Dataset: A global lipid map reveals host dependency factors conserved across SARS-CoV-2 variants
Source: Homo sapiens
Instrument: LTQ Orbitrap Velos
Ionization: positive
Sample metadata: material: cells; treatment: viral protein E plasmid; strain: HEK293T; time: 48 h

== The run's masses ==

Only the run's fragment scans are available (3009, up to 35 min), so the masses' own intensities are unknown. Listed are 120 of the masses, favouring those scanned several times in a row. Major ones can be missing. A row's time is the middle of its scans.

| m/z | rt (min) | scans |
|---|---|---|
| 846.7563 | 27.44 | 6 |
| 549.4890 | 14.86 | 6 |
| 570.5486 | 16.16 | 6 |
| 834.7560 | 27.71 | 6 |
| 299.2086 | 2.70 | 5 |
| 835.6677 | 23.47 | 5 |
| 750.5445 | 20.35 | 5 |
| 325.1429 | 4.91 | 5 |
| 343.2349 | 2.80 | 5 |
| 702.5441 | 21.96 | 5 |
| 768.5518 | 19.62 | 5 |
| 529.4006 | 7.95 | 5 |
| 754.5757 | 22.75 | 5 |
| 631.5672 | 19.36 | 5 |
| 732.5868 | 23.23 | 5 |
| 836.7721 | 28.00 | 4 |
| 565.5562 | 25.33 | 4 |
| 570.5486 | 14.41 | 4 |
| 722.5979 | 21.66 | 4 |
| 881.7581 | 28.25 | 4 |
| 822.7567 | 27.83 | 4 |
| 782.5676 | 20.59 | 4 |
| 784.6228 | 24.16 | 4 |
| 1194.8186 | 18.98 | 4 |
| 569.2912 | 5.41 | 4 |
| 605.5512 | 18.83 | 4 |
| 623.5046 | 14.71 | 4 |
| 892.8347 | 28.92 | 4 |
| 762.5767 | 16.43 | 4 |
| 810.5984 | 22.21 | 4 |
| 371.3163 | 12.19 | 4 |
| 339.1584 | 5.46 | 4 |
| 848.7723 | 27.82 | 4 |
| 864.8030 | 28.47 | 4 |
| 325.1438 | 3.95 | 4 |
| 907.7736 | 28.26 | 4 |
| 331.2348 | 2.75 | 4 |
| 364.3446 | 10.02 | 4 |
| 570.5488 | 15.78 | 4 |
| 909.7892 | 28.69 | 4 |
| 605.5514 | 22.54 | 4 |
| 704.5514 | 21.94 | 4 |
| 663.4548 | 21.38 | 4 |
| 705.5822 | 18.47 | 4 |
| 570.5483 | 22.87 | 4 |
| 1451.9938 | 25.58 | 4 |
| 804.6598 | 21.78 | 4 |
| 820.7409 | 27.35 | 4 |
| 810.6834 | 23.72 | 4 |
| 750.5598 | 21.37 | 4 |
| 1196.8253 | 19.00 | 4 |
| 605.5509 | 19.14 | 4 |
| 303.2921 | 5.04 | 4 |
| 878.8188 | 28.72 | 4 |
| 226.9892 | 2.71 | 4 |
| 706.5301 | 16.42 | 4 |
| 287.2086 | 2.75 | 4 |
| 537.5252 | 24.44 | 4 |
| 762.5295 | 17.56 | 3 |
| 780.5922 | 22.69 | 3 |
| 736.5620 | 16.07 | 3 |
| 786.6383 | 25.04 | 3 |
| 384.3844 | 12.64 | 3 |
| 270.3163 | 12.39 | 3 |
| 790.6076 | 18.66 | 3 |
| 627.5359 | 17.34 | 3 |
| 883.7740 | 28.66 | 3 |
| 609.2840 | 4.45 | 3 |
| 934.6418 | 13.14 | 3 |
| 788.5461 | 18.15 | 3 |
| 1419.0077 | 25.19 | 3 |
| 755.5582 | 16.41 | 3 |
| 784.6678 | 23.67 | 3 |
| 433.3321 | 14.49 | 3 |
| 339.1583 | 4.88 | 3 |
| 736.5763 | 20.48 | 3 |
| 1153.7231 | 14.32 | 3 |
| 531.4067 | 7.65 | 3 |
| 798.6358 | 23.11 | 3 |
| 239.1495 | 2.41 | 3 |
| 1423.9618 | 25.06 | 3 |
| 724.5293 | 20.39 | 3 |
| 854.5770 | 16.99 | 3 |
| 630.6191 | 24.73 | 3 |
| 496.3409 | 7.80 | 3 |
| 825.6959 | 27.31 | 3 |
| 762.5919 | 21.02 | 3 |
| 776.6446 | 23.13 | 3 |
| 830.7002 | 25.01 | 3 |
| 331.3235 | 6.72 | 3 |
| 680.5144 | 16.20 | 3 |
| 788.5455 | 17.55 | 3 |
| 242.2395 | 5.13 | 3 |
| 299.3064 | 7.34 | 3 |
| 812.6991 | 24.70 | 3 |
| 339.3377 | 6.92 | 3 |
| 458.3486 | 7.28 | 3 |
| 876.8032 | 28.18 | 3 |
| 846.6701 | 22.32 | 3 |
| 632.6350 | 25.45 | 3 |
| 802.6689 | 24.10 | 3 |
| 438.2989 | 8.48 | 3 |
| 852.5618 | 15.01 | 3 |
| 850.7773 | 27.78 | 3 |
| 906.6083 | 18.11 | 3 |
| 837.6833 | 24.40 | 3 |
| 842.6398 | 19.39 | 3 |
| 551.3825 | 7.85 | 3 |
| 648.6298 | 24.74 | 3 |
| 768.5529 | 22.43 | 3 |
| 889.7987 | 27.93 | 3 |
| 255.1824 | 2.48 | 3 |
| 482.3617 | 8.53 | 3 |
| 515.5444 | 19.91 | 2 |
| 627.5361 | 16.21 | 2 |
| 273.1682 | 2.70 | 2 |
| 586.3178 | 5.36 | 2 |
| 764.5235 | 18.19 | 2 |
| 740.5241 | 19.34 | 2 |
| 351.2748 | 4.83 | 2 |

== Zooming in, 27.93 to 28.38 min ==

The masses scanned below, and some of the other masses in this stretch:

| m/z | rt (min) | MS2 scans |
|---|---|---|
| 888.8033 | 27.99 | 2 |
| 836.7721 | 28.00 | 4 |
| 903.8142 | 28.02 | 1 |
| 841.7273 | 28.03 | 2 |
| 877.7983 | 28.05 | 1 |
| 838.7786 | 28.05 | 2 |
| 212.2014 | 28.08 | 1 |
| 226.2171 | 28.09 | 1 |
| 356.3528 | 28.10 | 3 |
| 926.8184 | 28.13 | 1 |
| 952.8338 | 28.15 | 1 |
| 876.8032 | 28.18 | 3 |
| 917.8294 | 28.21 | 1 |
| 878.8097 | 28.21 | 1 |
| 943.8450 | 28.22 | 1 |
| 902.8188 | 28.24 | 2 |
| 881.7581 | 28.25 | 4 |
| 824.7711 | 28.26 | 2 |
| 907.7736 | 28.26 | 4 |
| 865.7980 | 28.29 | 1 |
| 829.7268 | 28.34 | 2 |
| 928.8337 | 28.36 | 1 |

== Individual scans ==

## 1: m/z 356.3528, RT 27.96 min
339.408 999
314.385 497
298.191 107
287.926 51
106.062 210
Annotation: The ion is C22H46NO2+. Some main peaks are unassigned, so the spectrum may be mixed.

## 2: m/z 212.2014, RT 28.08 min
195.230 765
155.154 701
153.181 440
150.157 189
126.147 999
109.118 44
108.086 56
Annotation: Tentative composition C13H26NO+. Some main peaks are unassigned, so the spectrum may be mixed.

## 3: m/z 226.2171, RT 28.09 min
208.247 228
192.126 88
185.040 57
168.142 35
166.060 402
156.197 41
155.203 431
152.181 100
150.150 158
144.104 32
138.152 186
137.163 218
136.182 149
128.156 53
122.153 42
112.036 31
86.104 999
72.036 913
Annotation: Tentative composition C14H28NO+. This scan alone may not settle the call. Some main peaks are unassigned, so the spectrum may be mixed.

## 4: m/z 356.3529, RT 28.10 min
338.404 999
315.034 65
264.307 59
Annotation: The ion is C22H46NO2+. Some main peaks are unassigned, so the spectrum may be mixed.

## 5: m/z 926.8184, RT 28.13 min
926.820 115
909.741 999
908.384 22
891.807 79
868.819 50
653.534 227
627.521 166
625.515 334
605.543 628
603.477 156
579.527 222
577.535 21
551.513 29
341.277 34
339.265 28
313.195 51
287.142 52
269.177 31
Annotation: The ion is C59H108NO6+.

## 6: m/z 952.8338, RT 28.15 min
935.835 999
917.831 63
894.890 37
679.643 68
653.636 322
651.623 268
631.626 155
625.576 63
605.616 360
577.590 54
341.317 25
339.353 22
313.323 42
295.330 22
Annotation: Tentative composition C61H110NO6+.
Peaks:
  935.835 C61H109NO5+•

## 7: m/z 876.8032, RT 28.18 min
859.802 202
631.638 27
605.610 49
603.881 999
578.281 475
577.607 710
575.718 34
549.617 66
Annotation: Tentative composition C55H106NO6+. Some main peaks are unassigned, so the spectrum may be mixed.

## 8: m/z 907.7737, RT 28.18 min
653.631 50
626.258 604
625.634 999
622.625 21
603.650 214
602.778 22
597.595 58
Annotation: The ion is C57H104NaO6+. This scan alone may not settle the call.

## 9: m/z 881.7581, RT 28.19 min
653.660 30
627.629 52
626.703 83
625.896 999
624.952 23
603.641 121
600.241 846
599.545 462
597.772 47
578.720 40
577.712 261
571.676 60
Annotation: The ion is C55H102NaO6+. This scan alone may not settle the call. Some main peaks are unassigned, so the spectrum may be mixed.

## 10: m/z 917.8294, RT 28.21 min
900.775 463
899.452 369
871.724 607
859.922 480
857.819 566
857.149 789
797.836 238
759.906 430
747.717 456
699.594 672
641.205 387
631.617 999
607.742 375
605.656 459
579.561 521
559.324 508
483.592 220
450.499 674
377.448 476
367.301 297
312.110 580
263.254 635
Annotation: The ion is C57H109N2O6+. Another ion of the same compound would help confirm this.

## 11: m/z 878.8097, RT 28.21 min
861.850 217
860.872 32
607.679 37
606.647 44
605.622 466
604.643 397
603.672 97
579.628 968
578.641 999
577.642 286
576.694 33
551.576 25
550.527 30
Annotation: Tentative composition C55H106NO6+. What was isolated is the M+2 isotope of that ion.

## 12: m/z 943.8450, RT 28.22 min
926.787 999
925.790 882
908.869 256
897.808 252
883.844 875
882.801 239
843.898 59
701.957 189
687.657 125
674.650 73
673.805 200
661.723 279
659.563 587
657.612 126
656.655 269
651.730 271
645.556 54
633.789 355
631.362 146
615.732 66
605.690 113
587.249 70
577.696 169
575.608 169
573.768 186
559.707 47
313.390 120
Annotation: Tentative composition C59H111N2O6+. Another ion of the same compound would help confirm this.

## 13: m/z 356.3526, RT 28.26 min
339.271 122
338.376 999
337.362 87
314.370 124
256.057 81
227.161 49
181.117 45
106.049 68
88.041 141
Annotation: Tentative composition C22H46NO2+. Some main peaks are unassigned, so the spectrum may be mixed.

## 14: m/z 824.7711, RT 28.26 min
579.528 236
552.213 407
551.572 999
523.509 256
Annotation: The ion is C51H102NO6+.

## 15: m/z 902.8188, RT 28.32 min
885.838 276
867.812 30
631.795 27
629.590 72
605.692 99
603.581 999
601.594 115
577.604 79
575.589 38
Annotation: Tentative composition C57H108NO6+.

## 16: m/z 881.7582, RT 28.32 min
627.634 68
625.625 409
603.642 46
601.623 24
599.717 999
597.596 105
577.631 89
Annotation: The ion is C55H102NaO6+. This scan alone may not settle the call.

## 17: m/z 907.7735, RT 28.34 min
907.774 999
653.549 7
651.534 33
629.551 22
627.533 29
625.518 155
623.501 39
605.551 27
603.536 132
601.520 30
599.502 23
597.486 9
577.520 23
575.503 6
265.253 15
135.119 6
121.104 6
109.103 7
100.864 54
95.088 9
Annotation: Tentative composition C57H104NaO6+.
Peaks:
  907.774 C57H104NaO6+ precursor
  653.549 C41H74NaO4+
  651.534 C41H72NaO4+
  627.533 C39H72NaO4+
  625.518 C39H70NaO4+
  623.501 C39H68NaO4+
  599.502 C37H68NaO4+
  597.486 C37H66NaO4+
  265.253 C18H33O+

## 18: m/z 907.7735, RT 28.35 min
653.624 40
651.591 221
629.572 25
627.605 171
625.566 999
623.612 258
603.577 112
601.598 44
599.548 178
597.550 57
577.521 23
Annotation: The ion is C57H104NaO6+. This scan alone may not settle the call.

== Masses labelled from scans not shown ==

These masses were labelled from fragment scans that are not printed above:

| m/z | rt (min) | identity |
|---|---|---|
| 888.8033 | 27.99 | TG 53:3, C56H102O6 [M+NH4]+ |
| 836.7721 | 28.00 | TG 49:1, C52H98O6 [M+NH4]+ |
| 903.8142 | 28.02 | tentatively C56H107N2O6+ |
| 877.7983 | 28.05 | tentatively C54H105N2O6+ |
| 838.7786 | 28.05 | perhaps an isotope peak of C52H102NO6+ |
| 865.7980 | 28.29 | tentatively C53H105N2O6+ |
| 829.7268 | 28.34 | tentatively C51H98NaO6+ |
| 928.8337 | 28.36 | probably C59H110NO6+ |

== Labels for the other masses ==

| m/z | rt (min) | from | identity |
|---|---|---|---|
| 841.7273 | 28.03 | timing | probably [M+Na]+ of the molecule that gives 836.7721 (TG 49:1) |
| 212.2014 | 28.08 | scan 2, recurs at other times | tentatively C13H26NO+ (the spectrum may be mixed) (perhaps background, or a peak's tail) |
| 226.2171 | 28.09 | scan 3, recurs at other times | tentatively C14H28NO+ (the spectrum may be mixed) (perhaps background, or a peak's tail) |
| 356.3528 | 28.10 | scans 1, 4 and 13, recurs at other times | probably C22H46NO2+ (the spectrum may be mixed) (perhaps background, or a peak's tail) |
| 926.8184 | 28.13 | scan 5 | probably C59H108NO6+ |
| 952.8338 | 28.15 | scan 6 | tentatively C61H110NO6+ |
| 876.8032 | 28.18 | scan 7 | tentatively C55H106NO6+ (the spectrum may be mixed) |
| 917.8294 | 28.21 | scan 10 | probably C57H109N2O6+ |
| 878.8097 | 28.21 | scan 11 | perhaps an isotope peak of C55H106NO6+ |
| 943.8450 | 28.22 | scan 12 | tentatively C59H111N2O6+ |
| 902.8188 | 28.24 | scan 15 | tentatively C57H108NO6+ |
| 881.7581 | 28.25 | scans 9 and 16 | probably C55H102NaO6+ (the spectrum may be mixed) |
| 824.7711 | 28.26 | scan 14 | probably C51H102NO6+ |
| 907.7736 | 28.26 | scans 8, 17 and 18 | probably C57H104NaO6+ |

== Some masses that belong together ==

- At 28.00 min, 2 masses probably come from one molecule, TG 49:1 (C52H98O6): 836.7721 [M+NH4]+ and 841.7273 [M+Na]+.